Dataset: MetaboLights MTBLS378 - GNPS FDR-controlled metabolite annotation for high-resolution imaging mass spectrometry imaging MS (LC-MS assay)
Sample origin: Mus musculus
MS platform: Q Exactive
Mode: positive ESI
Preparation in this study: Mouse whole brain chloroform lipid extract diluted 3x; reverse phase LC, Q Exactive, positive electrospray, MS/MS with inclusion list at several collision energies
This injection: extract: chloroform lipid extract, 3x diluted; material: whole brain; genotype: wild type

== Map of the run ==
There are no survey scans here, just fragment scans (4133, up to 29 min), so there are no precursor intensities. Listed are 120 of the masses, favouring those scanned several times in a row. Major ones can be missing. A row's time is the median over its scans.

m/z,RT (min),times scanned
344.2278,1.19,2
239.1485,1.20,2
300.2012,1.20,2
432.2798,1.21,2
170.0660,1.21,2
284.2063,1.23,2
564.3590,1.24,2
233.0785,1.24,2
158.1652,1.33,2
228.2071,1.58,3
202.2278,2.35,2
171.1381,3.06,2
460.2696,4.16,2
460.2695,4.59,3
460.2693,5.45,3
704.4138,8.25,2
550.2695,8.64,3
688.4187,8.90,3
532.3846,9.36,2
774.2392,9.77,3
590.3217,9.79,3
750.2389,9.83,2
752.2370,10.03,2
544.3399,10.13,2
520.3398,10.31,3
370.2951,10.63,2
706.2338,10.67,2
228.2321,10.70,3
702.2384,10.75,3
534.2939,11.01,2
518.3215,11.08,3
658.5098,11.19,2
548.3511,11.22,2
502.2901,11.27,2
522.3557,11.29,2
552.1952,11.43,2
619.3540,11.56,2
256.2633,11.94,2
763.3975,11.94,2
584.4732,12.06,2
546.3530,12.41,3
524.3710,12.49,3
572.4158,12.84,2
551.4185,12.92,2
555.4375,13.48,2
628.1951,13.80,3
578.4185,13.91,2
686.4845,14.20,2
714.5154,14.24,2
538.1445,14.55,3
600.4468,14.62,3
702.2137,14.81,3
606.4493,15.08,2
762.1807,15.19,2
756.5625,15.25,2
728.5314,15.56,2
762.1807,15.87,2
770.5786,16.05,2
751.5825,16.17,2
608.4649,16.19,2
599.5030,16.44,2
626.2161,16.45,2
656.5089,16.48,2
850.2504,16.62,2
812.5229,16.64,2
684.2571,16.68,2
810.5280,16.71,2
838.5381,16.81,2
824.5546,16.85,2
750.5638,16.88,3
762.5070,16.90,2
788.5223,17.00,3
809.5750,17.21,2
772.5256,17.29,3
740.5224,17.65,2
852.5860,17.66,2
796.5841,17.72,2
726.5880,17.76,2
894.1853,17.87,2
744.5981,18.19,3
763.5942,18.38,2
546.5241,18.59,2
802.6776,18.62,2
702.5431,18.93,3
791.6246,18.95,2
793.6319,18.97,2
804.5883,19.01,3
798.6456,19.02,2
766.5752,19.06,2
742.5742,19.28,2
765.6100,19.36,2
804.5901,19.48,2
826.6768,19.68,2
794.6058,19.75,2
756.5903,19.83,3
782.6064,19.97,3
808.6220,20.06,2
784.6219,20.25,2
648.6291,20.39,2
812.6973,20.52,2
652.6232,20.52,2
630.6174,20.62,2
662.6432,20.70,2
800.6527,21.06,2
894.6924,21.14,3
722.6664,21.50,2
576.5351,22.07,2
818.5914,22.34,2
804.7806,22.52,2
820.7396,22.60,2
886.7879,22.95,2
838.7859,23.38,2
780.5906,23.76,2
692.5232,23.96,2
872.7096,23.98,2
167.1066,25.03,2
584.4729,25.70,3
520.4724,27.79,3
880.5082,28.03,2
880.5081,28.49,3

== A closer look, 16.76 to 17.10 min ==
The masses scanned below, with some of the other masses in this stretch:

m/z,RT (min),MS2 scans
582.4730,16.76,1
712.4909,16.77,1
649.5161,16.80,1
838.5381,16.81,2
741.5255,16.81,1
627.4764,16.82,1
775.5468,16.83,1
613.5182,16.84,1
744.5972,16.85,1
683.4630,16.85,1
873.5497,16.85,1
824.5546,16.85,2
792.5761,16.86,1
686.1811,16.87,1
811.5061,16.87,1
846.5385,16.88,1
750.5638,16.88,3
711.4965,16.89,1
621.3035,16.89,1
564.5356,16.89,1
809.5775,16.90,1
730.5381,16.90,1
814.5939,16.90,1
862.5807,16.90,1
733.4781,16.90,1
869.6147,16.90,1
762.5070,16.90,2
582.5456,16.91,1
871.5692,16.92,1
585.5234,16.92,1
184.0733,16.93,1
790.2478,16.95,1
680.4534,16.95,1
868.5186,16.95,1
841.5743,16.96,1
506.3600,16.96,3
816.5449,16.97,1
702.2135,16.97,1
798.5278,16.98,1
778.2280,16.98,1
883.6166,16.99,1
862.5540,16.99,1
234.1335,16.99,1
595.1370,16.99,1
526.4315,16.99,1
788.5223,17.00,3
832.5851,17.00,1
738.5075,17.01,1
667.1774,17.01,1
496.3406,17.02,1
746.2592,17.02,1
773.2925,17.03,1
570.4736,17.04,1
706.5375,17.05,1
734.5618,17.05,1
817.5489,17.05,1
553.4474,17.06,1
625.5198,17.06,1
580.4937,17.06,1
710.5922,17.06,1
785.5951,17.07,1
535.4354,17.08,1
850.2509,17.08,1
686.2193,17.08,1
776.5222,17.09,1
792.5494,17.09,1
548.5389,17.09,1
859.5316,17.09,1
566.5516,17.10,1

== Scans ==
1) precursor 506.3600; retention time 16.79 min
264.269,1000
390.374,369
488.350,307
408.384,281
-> Likely the lipid CerP 26:1;O2 (C26H52NO6P, [M+H]+).
Assigned peaks:
- 488.350: C26H51NO5P+ (H2O lost)
- 408.384: C26H50NO2+ (H3PO4 lost)
- 264.269: C18H34N+

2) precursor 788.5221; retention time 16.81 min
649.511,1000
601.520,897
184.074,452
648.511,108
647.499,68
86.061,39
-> Tentative composition C45H75NO8P+.
Assigned peaks:
- 648.511: C39H71NO4P+
- 601.520: C39H69O4+

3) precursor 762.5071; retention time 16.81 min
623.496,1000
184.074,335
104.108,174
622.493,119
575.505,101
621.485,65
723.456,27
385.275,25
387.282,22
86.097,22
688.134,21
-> Ion formula C43H73NO8P+; adduct and structure open.
Assigned peaks:
- 575.505: C37H67O4+
- 104.108: C5H14NO+

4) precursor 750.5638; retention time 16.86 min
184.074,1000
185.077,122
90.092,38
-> Ion formula C40H81NO9P+; adduct and structure open. Likely class: Glycerophospholipids.

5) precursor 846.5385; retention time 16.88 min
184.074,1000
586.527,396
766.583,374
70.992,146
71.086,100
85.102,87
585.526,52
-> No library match. Formula: undetermined. Losses from the precursor: SO3 to 766.583. Low-mass fragments fit 85.102 C6H13+.

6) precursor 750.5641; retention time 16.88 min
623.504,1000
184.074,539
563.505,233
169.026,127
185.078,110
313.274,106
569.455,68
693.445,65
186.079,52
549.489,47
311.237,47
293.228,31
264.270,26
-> Tentatively the lipid PS O-34:0 (C40H80NO9P, [M+H]+).
Assigned peaks:
- 563.505: C36H67O4+
- 549.489: C35H65O4+
- 313.274: C19H37O3+
- 311.237: C22H31O+
- 169.026: C4H10O5P+

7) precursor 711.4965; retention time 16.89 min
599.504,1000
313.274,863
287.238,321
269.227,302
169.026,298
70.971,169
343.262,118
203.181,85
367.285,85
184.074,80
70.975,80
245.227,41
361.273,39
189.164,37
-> Likely formula C40H71O8P ([M+H]+, ion C40H72O8P+). Likely class: Glycerophospholipids.
Assigned peaks:
- 599.504: C39H67O4+
- 367.285: C22H39O4+
- 343.262: C23H35O2+
- 313.274: C19H37O3+
- 287.238: C20H31O+
- 269.227: C20H29+
- 245.227: C18H29+
- 169.026: C4H10O5P+
Structure candidates for C40H71O8P [M+H]+, most likely first:
- 0.12 CCCCCC=CCC=CCC=CCC=CCCCC(=O)OC(COC(=O)CCCCCCCCCCCCCCC)COP(=O)(O)OC (in silico)
- 0.03 CCCCCC=CCC=CCC=CCC=CCCCC(=O)OC(COC(=O)CCCCCCCCCCCCCCC)COP(=O)(O)CO
- 0.85 something else

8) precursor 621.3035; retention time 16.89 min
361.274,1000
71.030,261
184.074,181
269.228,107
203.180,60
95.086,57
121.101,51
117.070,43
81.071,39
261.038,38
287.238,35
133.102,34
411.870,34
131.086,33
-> Likely the lipid LPI 20:4 (C29H49O12P, [M+H]+).
Assigned peaks:
- 361.274: C23H37O3+
- 203.180: C15H23+
- 121.101: C9H13+
- 117.070: C9H9+
- 95.086: C7H11+

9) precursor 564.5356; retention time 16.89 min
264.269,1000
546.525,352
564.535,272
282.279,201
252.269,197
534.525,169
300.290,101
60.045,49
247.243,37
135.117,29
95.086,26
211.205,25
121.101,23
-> ceramide; Cer 18:1;O2/18:1; C36H69NO3; [M+H]+.
Assigned peaks:
- 564.535: precursor
- 546.525: C36H68NO2+ (H2O lost)
- 534.525: C35H68NO2+ (CH2O lost)
- 300.290: C18H38NO2+
- 282.279: C18H36NO+
- 264.269: C18H34N+
- 252.269: C17H34N+
- 60.045: C2H6NO+

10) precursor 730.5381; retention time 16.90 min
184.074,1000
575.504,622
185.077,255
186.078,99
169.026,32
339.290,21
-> PC 32:2, C40H76NO8P, [M+H]+; phosphatidylcholine by its class-specific fragments.
Assigned peaks:
- 575.504: C37H67O4+

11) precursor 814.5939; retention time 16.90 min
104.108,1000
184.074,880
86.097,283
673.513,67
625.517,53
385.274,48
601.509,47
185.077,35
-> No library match. Formula: undetermined. Low-mass fragments fit 104.108 C5H14NO+, 86.097 C5H12N+. Often a marker: 104.108 (choline); isomers are possible.

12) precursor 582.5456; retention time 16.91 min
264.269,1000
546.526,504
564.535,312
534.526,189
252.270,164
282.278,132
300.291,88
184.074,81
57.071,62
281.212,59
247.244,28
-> Lipid Cer 36:1;O3 (C36H71NO4, [M+H]+); chains and positions are not fixed.
Assigned peaks:
- 564.535: C36H70NO3+ (H2O lost)
- 546.526: C36H68NO2+ (2 H2O lost)
- 534.526: C35H68NO2+ (CH4O2 lost)
- 300.291: C18H38NO2+
- 282.278: C18H36NO+
- 281.212: C17H29O3+
- 264.269: C18H34N+
- 252.270: C17H34N+
- 57.071: C4H9+

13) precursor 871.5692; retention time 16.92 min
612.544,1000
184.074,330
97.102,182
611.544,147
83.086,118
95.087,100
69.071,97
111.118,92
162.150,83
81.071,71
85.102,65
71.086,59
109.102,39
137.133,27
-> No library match. Formula: undetermined. Low-mass fragments fit 162.150 C8H20NO2+, 111.118 C8H15+, 97.102 C7H13+, 85.102 C6H13+, 71.086 C5H11+.

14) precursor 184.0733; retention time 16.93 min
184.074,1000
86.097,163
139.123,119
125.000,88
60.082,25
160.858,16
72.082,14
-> Ion formula C5H15NO4P+; adduct and structure open. Likely class: Organonitrogen compounds.
Assigned peaks:
- 125.000: C2H6O4P+ (C3H9N lost)
- 86.097: C5H12N+ (H3PO4 lost)
- 72.082: C4H10N+
- 60.082: C3H10N+
Structure candidates for C5H14NO4P [M]+, most likely first:
- 0.46 Phosphocholine, C[N+](C)(C)CCOP(=O)([O-])O
- 0.54 something else

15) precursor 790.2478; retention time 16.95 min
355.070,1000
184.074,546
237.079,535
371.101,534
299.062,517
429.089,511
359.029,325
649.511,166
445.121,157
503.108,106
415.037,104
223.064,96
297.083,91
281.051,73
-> Likely siloxane background ion.

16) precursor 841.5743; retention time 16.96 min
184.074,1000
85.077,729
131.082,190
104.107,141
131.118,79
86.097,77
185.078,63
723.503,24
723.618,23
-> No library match. Formula: undetermined. Low-mass fragments fit 131.118 C6H15N2O+, 131.082 C5H11N2O2+, 104.107 C5H14NO+, 86.097 C5H12N+, 85.077 C4H9N2+.

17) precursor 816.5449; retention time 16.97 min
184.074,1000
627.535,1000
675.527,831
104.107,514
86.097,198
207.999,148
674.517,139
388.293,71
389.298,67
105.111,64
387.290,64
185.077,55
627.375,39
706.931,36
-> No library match. Formula: undetermined. Losses from the precursor: C2H8NO4P to 675.527. Low-mass fragments fit 104.107 C5H14NO+, 86.097 C5H12N+. Often a marker: 104.107 (choline); isomers are possible.

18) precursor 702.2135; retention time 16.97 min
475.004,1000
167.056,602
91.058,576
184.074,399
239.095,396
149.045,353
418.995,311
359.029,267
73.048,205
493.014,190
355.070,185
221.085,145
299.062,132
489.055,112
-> Likely siloxane background ion.

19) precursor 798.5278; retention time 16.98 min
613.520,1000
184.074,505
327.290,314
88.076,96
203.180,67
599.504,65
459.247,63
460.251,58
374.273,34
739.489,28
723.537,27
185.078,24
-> PS 37:4, C43H76NO10P, [M+H]+; phosphatidylserine by its class-specific fragments. Only the total of carbons and double bonds is known.
Assigned peaks:
- 613.520: C40H69O4+
- 599.504: C39H67O4+
- 327.290: C20H39O3+
- 203.180: C15H23+
- 88.076: C4H10NO+

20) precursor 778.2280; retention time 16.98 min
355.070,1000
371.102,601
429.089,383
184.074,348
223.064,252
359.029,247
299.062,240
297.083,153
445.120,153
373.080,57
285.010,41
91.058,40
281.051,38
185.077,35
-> Likely siloxane background ion.

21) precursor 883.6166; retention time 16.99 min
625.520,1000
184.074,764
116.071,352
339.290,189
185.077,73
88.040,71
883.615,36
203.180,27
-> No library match. Formula: undetermined. Low-mass fragments fit 116.071 C5H10NO2+, 88.040 C3H6NO2+.

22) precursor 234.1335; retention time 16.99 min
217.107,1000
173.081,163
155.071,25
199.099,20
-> Ion formula C10H20NO5+; adduct and structure open.
Assigned peaks:
- 217.107: C10H17O5+ (NH3 lost)
- 173.081: C8H13O4+ (C2H7NO lost)

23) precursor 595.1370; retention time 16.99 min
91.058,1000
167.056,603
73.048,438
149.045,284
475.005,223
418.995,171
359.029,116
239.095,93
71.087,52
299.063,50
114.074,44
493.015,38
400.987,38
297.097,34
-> Likely siloxane background ion.

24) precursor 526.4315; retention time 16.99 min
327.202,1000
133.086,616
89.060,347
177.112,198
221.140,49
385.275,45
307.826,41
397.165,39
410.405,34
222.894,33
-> Likely formula C27H56O8 ([M+NH4]+, ion C27H60NO8+). Likely class: Organooxygen compounds.
Assigned peaks:
- 327.202: C14H31O8+
Structure candidates for C27H56O8 [M+NH4]+, most likely first:
- 0.19 CCCCCCCCCCCCCOCCOCCOCCOCCOCCOCCOCCO
- 0.10 CCCCCCCCCCCC(C)OCCOCCOCCOCCOCCOCCOCCO (in silico)
- 0.71 something else

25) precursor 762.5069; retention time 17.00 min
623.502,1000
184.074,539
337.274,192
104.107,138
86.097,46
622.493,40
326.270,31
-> Ion formula C43H73NO8P+; adduct and structure open. Likely class: Glycerophospholipids.
Assigned peaks:
- 623.502: C41H67O4+
- 337.274: C21H37O3+
- 104.107: C5H14NO+
- 86.097: C5H12N+

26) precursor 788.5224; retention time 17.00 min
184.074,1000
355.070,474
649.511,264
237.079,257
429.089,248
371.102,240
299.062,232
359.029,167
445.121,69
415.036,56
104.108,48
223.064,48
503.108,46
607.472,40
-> Tentative composition C45H75NO8P+. Likely class: Glycerophospholipids. This scan alone may not settle the call.
Assigned peaks:
- 237.079: C15H11NO2+•
- 104.108: C5H14NO+

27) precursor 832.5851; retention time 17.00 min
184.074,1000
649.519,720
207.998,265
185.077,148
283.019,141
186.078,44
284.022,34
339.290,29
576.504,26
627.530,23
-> Level 3: PC 40:7 | C48H82NO8P | [M+H]+. Only the total of carbons and double bonds is known.

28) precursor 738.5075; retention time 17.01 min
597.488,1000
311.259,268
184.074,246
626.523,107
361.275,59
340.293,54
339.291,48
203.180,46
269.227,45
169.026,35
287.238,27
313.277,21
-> Ion formula C41H73NO8P+; adduct and structure open.
Assigned peaks:
- 597.488: C39H65O4+
- 361.275: C23H37O3+
- 339.291: C21H39O3+
- 311.259: C19H35O3+
- 269.227: C20H29+
- 203.180: C15H23+

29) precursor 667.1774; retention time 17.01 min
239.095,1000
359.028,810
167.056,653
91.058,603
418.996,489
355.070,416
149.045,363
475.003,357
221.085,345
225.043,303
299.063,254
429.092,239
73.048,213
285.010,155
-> Likely siloxane background ion.

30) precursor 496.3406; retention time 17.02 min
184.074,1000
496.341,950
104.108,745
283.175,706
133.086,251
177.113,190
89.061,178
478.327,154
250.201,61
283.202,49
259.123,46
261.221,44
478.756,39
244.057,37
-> Level 3: LPC 16:0 | C24H50NO7P | [M+H]+.
Assigned peaks:
- 496.341: precursor
- 261.221: C18H29O+
- 250.201: C12H28NO4+
- 104.108: C5H14NO+

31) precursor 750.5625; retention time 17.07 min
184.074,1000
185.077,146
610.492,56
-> Tentatively the lipid PS O-34:0 (C40H80NO9P, [M+H]+).

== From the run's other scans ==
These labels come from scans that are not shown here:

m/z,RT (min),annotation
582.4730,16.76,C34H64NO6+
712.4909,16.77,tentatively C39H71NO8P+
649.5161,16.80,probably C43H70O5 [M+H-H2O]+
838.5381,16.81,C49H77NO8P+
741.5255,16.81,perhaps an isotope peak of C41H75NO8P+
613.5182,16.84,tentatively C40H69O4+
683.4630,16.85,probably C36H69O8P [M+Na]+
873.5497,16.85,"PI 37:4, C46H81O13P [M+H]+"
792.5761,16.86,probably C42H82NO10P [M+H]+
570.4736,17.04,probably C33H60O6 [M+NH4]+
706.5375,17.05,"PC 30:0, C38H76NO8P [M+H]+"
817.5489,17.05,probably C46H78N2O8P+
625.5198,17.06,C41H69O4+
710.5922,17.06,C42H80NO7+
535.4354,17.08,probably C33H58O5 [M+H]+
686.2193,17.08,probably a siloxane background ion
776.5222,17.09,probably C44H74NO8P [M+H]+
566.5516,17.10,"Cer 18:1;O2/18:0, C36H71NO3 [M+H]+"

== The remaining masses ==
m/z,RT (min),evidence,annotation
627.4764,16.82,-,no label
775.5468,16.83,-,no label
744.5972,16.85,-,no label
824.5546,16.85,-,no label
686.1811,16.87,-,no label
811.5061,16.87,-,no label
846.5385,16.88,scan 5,no label
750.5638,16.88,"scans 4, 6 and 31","tentatively PS O-34:0, C40H80NO9P [M+H]+"
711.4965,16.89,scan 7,probably C40H71O8P [M+H]+
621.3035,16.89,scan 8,"likely LPI 20:4, C29H49O12P [M+H]+"
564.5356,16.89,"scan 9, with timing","Cer 18:1;O2/18:1, C36H69NO3 [M+H]+, though it may just be [M+H-H2O]+ of the molecule that gives 582.5456 (Cer 36:1;O3)"
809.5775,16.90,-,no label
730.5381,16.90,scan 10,"PC 32:2, C40H76NO8P [M+H]+"
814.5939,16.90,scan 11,no label
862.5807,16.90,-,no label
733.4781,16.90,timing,probably [M+Na]+ of the molecule that gives 711.4965 (C40H71O8P)
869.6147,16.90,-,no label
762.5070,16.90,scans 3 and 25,C43H73NO8P+
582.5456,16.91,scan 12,"Cer 36:1;O3, C36H71NO4 [M+H]+"
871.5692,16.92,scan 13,no label
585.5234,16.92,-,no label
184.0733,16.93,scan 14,C5H15NO4P+
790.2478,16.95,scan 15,probably a siloxane background ion
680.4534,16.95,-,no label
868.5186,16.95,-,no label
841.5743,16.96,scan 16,no label
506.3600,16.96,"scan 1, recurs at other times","likely CerP 26:1;O2, C26H52NO6P [M+H]+, often an added standard (perhaps background, or a peak's tail)"
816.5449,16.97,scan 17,no label
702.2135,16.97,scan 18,probably a siloxane background ion
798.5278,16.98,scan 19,"PS 37:4, C43H76NO10P [M+H]+"
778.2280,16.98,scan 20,probably a siloxane background ion
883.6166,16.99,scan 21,no label
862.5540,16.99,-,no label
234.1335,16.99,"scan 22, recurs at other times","C10H20NO5+ (perhaps background, or a peak's tail)"
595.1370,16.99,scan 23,probably a siloxane background ion
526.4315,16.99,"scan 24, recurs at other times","probably C27H56O8 [M+NH4]+ (perhaps background, or a peak's tail)"
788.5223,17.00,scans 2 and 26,tentatively C45H75NO8P+
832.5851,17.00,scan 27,"PC 40:7, C48H82NO8P [M+H]+"
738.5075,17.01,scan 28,C41H73NO8P+
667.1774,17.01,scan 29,probably a siloxane background ion
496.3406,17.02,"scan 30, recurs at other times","LPC 16:0, C24H50NO7P [M+H]+ (perhaps background, or a peak's tail)"
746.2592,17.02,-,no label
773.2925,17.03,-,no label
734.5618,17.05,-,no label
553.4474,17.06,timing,probably [M+H]+ of the molecule that gives 570.4736 (C33H60O6)
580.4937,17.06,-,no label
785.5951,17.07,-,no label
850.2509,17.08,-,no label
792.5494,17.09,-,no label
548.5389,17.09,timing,probably [M+H-H2O]+ of the molecule that gives 566.5516 (Cer 18:1;O2/18:0)
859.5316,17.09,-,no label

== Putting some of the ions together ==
- At 16.89 min, 2 masses probably come from one molecule, C40H71O8P: 711.4965 [M+H]+ and 733.4781 [M+Na]+.
- At 17.04 min, 2 masses probably come from one molecule, C33H60O6: 570.4736 [M+NH4]+ and 553.4474 [M+H]+.
- At 17.10 min, 2 masses probably come from one molecule, Cer 18:1;O2/18:0 (C36H71NO3): 566.5516 [M+H]+ and 548.5389 [M+H-H2O]+.